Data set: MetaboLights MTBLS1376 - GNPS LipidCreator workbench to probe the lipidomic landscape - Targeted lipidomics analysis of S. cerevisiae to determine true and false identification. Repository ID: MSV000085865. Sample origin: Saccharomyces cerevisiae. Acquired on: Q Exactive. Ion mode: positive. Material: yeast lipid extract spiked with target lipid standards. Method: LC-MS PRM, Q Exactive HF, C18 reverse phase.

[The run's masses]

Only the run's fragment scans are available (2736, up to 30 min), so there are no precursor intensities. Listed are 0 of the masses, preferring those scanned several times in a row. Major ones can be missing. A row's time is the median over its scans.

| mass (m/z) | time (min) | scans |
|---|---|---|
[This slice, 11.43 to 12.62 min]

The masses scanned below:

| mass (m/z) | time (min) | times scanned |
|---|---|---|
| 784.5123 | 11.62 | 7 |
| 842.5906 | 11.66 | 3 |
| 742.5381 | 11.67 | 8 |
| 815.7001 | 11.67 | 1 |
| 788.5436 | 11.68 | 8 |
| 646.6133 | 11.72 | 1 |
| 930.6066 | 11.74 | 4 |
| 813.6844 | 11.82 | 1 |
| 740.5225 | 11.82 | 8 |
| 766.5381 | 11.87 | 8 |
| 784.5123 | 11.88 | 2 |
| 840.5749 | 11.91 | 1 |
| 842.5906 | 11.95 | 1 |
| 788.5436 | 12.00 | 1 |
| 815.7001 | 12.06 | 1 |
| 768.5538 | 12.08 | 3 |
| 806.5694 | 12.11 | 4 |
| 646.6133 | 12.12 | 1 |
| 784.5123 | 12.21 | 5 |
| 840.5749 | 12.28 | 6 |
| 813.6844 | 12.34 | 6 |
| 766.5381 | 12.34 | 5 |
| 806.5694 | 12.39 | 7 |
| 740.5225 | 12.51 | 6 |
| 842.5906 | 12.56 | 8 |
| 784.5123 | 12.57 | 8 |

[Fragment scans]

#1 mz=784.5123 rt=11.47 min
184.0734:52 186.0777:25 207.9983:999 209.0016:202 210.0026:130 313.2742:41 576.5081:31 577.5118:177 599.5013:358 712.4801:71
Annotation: [M+H]+ of PS 36:4, C42H74NO10P (rule-based lipid annotation). Only the total of carbons and double bonds is known.
Fragment ions: 313.2742 C19H37O3+

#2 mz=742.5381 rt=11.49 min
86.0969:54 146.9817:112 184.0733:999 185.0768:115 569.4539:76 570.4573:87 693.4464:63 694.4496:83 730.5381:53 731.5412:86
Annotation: Ion formula probably C41H77NO8P+.
Fragment ions: 86.0969 C5H12N+ | 184.0733 C5H15NO4P+ | 569.4539 C30H66O7P+

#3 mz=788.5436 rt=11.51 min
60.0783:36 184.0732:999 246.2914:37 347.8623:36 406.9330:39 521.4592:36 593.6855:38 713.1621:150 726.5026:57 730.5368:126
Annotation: Likely formula C42H78NO10P ([M+H]+, ion C42H79NO10P+). Confidence 0.74. Likely class: Glycerophospholipids.
Fragment ions: 184.0732 C5H15NO4P+ | 730.5368 C40H77NO8P+ (loss of C2H2O2)

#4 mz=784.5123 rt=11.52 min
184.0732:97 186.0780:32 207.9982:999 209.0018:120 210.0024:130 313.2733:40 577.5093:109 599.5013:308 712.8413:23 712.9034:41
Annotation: Fragments are those of a phosphatidylserine. Mass fits PS 36:4, C42H74NO10P, as [M+H]+.
Fragment ions: 313.2733 C19H37O3+

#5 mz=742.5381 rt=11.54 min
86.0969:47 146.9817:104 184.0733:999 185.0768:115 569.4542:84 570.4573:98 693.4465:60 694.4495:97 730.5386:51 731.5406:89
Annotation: Ion formula probably C41H77NO8P+.
Fragment ions: 86.0969 C5H12N+ | 184.0733 C5H15NO4P+ | 569.4542 C30H66O7P+

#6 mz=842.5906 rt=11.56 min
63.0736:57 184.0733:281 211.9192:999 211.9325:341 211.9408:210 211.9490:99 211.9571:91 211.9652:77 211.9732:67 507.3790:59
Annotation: Ion formula probably C46H85NO10P+. This scan alone may not settle the call. Some main peaks are unassigned, so the spectrum may be mixed.

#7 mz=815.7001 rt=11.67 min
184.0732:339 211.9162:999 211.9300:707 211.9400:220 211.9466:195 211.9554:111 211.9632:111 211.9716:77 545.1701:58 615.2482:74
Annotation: Ion formula C47H96N2O6P+; adduct and structure open. Some main peaks are unassigned, so the spectrum may be mixed.

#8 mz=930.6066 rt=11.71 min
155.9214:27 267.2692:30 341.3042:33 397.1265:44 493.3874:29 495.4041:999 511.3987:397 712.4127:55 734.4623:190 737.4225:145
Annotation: A weak lead: PI 40:5, C49H85O13P, [M+NH4]+. Confidence 0.61.
Fragment ions: 397.1265 C15H26O10P+ | 495.4041 C30H55O5+ | 511.3987 C30H55O6+ | 734.4623 C37H69NO11P+ | 737.4225 C36H66O13P+

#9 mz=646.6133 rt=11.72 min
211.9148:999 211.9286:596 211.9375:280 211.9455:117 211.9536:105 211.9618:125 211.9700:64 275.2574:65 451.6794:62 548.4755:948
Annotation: Reads as inorganic or metal-containing ion. Confidence 0.80.

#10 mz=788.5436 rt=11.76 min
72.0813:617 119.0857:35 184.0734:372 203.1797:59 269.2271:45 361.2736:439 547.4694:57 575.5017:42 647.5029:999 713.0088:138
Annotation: [M+H]+ of PS 36:2, C42H78NO10P. Confidence 0.93.
Fragment ions: 72.0813 C4H10N+ | 184.0734 C5H15NO4P+ | 203.1797 C15H23+ | 269.2271 C20H29+ | 361.2736 C23H37O3+ | 647.5029 C36H72O7P+

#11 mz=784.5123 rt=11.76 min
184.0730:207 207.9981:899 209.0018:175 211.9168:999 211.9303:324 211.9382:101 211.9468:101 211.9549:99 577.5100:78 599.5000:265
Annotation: Ion formula probably C42H75NO10P+.

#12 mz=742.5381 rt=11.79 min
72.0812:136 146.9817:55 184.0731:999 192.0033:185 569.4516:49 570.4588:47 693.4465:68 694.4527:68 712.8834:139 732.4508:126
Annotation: Ion formula probably C41H77NO8P+.
Fragment ions: 72.0812 C4H10N+ | 184.0731 C5H15NO4P+

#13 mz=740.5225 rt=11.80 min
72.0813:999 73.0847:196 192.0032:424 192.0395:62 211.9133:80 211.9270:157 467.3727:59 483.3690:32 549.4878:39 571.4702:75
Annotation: Ion formula probably C41H75NO8P+. Confidence 0.58.
Fragment ions: 72.0813 C4H10N+ | 467.3727 C28H51O5+

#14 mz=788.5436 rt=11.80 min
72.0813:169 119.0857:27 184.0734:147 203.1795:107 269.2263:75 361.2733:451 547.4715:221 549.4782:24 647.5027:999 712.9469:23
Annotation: [M+H]+ of PS 36:2, C42H78NO10P. Confidence 0.94.
Fragment ions: 72.0813 C4H10N+ | 184.0734 C5H15NO4P+ | 203.1795 C15H23+ | 269.2263 C20H29+ | 361.2733 C23H37O3+ | 547.4715 C35H63O4+ | 647.5027 C36H72O7P+

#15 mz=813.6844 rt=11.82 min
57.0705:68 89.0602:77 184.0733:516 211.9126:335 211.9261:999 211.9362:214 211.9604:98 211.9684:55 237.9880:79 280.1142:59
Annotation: Fragments are those of a sphingomyelin. Mass fits SM 42:2;O2, C47H93N2O6P, as [M+H]+. Only the total of carbons and double bonds is known.
Fragment ions: 57.0705 C4H9+ | 184.0733 C5H15NO4P+

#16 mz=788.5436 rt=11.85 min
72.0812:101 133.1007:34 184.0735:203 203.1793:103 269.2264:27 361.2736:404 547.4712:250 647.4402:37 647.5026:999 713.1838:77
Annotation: [M+H]+ of PS 36:2, C42H78NO10P. Confidence 0.94.
Fragment ions: 72.0812 C4H10N+ | 184.0735 C5H15NO4P+ | 203.1793 C15H23+ | 361.2736 C23H37O3+ | 547.4712 C35H63O4+ | 647.5026 C36H72O7P+

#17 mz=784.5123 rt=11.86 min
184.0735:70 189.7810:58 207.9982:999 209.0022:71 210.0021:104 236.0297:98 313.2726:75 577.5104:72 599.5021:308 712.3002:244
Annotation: [M+H]+ of PS 36:4, C42H74NO10P (rule-based lipid annotation). Only the total of carbons and double bonds is known.
Fragment ions: 599.5021 C39H67O4+

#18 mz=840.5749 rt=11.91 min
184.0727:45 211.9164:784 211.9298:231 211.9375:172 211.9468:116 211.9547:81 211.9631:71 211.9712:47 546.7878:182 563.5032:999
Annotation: Ion formula probably C46H83NO10P+. This scan alone may not settle the call. Some main peaks are unassigned, so the spectrum may be mixed.

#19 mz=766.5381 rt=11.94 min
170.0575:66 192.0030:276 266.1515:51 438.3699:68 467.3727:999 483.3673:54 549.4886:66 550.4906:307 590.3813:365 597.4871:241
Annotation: Likely formula C43H76NO8P ([M+H]+, ion C43H77NO8P+). Confidence 0.96. Likely class: Glycerophospholipids.
Candidates for C43H76NO8P [M+H]+, with the chance of each: CCC=CCC=CCC=CCC=CCC=CCCCC(=O)OC(COC(=O)CCCCCCCCCCCCCCC)COP(=O)(O)OCCN(C)C (4%) | CCCCCC=CCC=CCC=CCC=CCCCC(=O)OCC(COP(=O)(O)OCCN(C)C)OC(=O)CCCCCCCC=CCCCCCC (3%) | CCC=CCC=CCC=CCC=CCCCCC(=O)OC(COC(=O)CCCCCCCC=CCCCCCCCC)COP(=O)(O)OCCN(C)C (3%) | other (90%)
Fragment ions: 170.0575 C4H13NO4P+ | 266.1515 C11H25NO4P+ | 438.3699 C23H53NO4P+ | 467.3727 C28H51O5+ | 549.4886 C35H65O4+ | 590.3813 C30H57NO8P+

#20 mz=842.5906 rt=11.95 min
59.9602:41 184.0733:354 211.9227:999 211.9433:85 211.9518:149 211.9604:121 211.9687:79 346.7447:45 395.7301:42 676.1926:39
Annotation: Ion formula probably C46H85NO10P+. This scan alone may not settle the call. Some main peaks are unassigned, so the spectrum may be mixed.

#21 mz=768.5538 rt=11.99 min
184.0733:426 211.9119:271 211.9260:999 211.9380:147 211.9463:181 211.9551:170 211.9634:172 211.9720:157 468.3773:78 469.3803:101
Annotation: Ion formula probably C43H79NO8P+. Some main peaks are unassigned, so the spectrum may be mixed.

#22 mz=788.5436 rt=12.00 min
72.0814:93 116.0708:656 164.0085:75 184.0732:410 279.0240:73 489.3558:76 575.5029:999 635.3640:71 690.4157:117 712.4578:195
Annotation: Ion formula probably C42H79NO10P+. Confidence 0.86. Likely class: Glycerophospholipids.
Fragment ions: 72.0814 C4H10N+ | 116.0708 C5H10NO2+ | 184.0732 C5H15NO4P+ | 575.5029 C37H67O4+

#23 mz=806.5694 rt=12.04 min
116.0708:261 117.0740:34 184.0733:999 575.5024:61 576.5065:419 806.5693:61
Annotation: [M+H]+ of PC 38:6, C46H80NO8P (rule-based lipid annotation).
Fragment ions: 116.0708 C5H10NO2+ | 184.0733 C5H15NO4P+ | 575.5024 C37H67O4+ | 806.5693 precursor

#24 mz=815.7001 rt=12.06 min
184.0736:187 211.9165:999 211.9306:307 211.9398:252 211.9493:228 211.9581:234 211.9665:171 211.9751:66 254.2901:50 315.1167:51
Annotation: Ion formula C47H96N2O6P+; adduct and structure open. Some main peaks are unassigned, so the spectrum may be mixed.

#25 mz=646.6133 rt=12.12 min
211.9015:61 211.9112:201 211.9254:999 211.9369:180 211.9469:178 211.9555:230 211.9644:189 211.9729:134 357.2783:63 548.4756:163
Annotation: Reads as inorganic or metal-containing ion. Confidence 0.65.

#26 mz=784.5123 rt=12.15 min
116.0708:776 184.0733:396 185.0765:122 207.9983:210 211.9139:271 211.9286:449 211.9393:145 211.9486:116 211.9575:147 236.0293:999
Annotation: Likely the lipid PS 36:4 (C42H74NO10P, [M+H]+). This scan alone may not settle the call. Confidence 0.87.
Fragment ions: 116.0708 C5H10NO2+ | 184.0733 C5H15NO4P+

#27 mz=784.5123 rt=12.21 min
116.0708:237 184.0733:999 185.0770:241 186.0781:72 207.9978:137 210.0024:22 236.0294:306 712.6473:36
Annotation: [M+H]+ of PS 36:4, C42H74NO10P. Confidence 0.94.
Fragment ions: 116.0708 C5H10NO2+ | 184.0733 C5H15NO4P+

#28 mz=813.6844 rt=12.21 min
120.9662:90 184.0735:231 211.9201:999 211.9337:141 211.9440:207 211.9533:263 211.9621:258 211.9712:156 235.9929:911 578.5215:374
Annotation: Ion formula probably C47H94N2O6P+. Some main peaks are unassigned, so the spectrum may be mixed.

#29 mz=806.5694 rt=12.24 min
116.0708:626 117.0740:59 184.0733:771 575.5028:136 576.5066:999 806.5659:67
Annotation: Lipid: PC 38:6 (C46H80NO8P, [M+H]+). Only the total of carbons and double bonds is known.
Fragment ions: 116.0708 C5H10NO2+ | 184.0733 C5H15NO4P+ | 575.5028 C37H67O4+ | 806.5659 precursor

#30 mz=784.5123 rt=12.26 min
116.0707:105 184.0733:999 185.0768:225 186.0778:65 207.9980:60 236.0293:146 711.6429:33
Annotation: [M+H]+ of PS 36:4, C42H74NO10P. Confidence 0.94.
Fragment ions: 116.0707 C5H10NO2+ | 184.0733 C5H15NO4P+

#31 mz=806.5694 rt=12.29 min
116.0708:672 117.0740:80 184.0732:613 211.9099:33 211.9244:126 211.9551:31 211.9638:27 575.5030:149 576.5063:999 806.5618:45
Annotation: phosphatidylcholine; PC 38:6; C46H80NO8P; [M+H]+. Sum composition; the individual chains are not resolved.
Fragment ions: 116.0708 C5H10NO2+ | 184.0732 C5H15NO4P+ | 575.5030 C37H67O4+ | 806.5618 precursor

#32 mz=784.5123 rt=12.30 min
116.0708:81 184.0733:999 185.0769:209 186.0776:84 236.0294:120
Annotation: [M+H]+ of PS 36:4, C42H74NO10P. Confidence 0.94.
Fragment ions: 116.0708 C5H10NO2+ | 184.0733 C5H15NO4P+

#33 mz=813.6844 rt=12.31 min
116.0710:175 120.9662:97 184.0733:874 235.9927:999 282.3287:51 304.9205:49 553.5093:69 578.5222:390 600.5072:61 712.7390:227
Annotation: Level 3: SM 42:2;O2 | C47H93N2O6P | [M+H]+. Sum composition; the individual chains are not resolved.
Fragment ions: 116.0710 C5H10NO2+ | 184.0733 C5H15NO4P+

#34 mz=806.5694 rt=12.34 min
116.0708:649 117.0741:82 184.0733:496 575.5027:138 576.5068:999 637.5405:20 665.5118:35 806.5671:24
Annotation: Ion formula probably C46H81NO8P+. Confidence 0.76. Likely class: Glycerophospholipids.
Fragment ions: 116.0708 C5H10NO2+ | 184.0733 C5H15NO4P+ | 575.5027 C37H67O4+ | 806.5671 precursor

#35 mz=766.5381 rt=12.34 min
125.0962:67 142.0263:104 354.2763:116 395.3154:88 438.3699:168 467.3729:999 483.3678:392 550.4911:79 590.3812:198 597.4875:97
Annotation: Tentatively CCC=CCC=CCC=CCC=CCC=CCCCC(=O)OCC(COP(=O)(O)OCCN(C)C)OC(=O)CCCCCCCCCCCCCCC or a related isomer (C43H76NO8P, [M+H]+). Confidence 0.51. Likely class: Glycerophospholipids. This scan alone may not settle the call.
Candidates for C43H76NO8P [M+H]+, with the chance of each: CCC=CCC=CCC=CCC=CCC=CCCCC(=O)OCC(COP(=O)(O)OCCN(C)C)OC(=O)CCCCCCCCCCCCCCC (16%) | CCC=CCC=CCC=CCC=CCC=CCCCC(=O)OC(COC(=O)CCCCCCCCCCCCCCC)COP(=O)(O)OCCN(C)C (14%) | CCCCCC=CCC=CCC=CCCCCC(=O)OC(COC(=O)CCCCCCCC=CCC=CCCCCC)COP(=O)(O)OCCN(C)C (8%) | CCCCC=CCCCCCCCC(=O)OC(COC(=O)CCCCCC=CCC=CCC=CCC=CCCCCC)COP(=O)(O)OCCN(C)C (3%) | CCCCC=CCCCCCCCC(=O)OCC(COP(=O)(O)OCCN(C)C)OC(=O)CCCCCC=CCC=CCC=CCC=CCCCCC (3%) | other (56%)
Fragment ions: 125.0962 C8H13O+ | 142.0263 C2H9NO4P+ | 354.2763 C17H41NO4P+ | 395.3154 C24H43O4+ | 438.3699 C23H53NO4P+ | 467.3729 C28H51O5+ | 590.3812 C30H57NO8P+

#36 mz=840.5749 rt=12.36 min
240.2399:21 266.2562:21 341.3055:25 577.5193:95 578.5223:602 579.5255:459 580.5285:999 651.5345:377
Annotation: [M+NH4]+ of PG 40:6, C46H79O10P (rule-based lipid annotation).
Fragment ions: 577.5193 C37H69O4+

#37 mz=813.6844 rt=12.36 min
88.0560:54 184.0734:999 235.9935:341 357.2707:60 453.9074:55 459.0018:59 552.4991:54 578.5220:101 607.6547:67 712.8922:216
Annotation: SM 42:2;O2, C47H93N2O6P, [M+H]+; sphingomyelin by its class-specific fragments. Sum composition; the individual chains are not resolved.
Fragment ions: 184.0734 C5H15NO4P+

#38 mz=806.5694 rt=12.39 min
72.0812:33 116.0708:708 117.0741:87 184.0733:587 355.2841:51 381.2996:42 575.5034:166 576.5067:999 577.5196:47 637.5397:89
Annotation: phosphatidylcholine; PC 38:6; C46H80NO8P; [M+H]+. Only the total of carbons and double bonds is known.
Fragment ions: 116.0708 C5H10NO2+ | 184.0733 C5H15NO4P+ | 355.2841 C21H39O4+ | 381.2996 C23H41O4+ | 575.5034 C37H67O4+ | 577.5196 C37H69O4+

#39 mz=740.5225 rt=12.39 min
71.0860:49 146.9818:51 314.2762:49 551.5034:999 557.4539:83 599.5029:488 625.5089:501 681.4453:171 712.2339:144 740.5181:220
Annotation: Likely the lipid PE 36:4 (C41H74NO8P, [M+H]+). Confidence 0.72.
Fragment ions: 71.0860 C5H11+ | 551.5034 C35H67O4+ | 599.5029 C39H67O4+ | 625.5089 C40H67NO4+• | 740.5181 precursor

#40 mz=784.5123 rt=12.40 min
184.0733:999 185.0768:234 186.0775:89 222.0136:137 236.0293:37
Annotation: [M+H]+ of PS 36:4, C42H74NO10P. Confidence 0.93.
Fragment ions: 184.0733 C5H15NO4P+

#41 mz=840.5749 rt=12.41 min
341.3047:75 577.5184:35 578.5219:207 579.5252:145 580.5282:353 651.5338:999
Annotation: [M+NH4]+ of PG 40:6, C46H79O10P (rule-based lipid annotation). Sum composition; the individual chains are not resolved.
Fragment ions: 341.3047 C21H41O3+

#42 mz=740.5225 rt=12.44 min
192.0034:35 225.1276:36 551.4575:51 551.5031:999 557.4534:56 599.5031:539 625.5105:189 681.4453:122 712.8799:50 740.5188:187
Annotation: Lipid: PE 36:4 (C41H74NO8P, [M+H]+). Only the total of carbons and double bonds is known.
Fragment ions: 551.5031 C35H67O4+ | 599.5031 C39H67O4+ | 740.5188 precursor

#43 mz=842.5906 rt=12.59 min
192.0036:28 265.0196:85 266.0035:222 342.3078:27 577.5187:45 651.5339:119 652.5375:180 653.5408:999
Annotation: Ion formula probably C46H85NO10P+. This scan alone may not settle the call. Confidence 0.70.
Fragment ions: 577.5187 C37H69O4+

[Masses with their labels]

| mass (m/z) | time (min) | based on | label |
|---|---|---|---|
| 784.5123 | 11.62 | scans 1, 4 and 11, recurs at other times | PS 36:4, C42H74NO10P [M+H]+ (perhaps background, or a peak's tail) |
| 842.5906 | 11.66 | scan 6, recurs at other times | tentatively C46H85NO10P+ (the spectrum may be mixed) (perhaps background, or a peak's tail) |
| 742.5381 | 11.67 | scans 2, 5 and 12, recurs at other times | tentatively C41H77NO8P+ (perhaps background, or a peak's tail) |
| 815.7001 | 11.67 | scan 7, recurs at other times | probably C47H96N2O6P+ (the spectrum may be mixed) (perhaps background, or a peak's tail) |
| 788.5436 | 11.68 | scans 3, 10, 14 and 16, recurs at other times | PS 36:2, C42H78NO10P [M+H]+ (perhaps background, or a peak's tail) |
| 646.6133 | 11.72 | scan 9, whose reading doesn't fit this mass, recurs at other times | unknown (perhaps background, or a peak's tail) |
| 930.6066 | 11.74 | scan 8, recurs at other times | tentatively PI 40:5, C49H85O13P [M+NH4]+ (perhaps background, or a peak's tail) |
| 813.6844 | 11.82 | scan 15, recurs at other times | SM 42:2;O2, C47H93N2O6P [M+H]+ (perhaps background, or a peak's tail) |
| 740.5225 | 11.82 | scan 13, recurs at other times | tentatively C41H75NO8P+ (perhaps background, or a peak's tail) |
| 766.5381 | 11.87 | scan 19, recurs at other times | probably C43H76NO8P [M+H]+ (perhaps background, or a peak's tail) |
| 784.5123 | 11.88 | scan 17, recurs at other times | PS 36:4, C42H74NO10P [M+H]+ (perhaps background, or a peak's tail) |
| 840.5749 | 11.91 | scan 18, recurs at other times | tentatively C46H83NO10P+ (the spectrum may be mixed) (perhaps background, or a peak's tail) |
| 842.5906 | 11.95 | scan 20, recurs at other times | tentatively C46H85NO10P+ (the spectrum may be mixed) (perhaps background, or a peak's tail) |
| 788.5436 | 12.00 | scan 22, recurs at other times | tentatively C42H79NO10P+ (perhaps background, or a peak's tail) |
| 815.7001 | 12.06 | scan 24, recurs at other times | probably C47H96N2O6P+ (the spectrum may be mixed) (perhaps background, or a peak's tail) |
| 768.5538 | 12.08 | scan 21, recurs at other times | tentatively C43H79NO8P+ (the spectrum may be mixed) (perhaps background, or a peak's tail) |
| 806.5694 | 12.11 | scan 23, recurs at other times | PC 38:6, C46H80NO8P [M+H]+ (perhaps background, or a peak's tail) |
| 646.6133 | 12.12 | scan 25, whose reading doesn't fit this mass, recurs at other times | unknown (perhaps background, or a peak's tail) |
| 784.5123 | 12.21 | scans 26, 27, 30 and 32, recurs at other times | likely PS 36:4, C42H74NO10P [M+H]+ (perhaps background, or a peak's tail) |
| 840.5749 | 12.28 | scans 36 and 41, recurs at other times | PG 40:6 or its isomer BMP, C46H79O10P [M+NH4]+ (perhaps background, or a peak's tail) |
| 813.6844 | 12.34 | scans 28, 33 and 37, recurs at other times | SM 42:2;O2, C47H93N2O6P [M+H]+ (perhaps background, or a peak's tail) |
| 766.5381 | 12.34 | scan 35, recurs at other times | tentatively CCC=CCC=CCC=CCC=CCC=CCCCC(=O)OCC(COP(=O)(O)OCCN(C)C)OC(=O)CCCCCCCCCCCCCCC or an isomer, C43H76NO8P [M+H]+ (perhaps background, or a peak's tail) |
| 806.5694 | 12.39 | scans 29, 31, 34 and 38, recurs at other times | PC 38:6, C46H80NO8P [M+H]+ (perhaps background, or a peak's tail) |
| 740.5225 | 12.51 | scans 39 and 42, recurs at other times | likely PE 36:4, C41H74NO8P [M+H]+ (perhaps background, or a peak's tail) |
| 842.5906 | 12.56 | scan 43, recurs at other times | tentatively C46H85NO10P+ (perhaps background, or a peak's tail) |
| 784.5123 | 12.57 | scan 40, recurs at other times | PS 36:4, C42H74NO10P [M+H]+ (perhaps background, or a peak's tail) |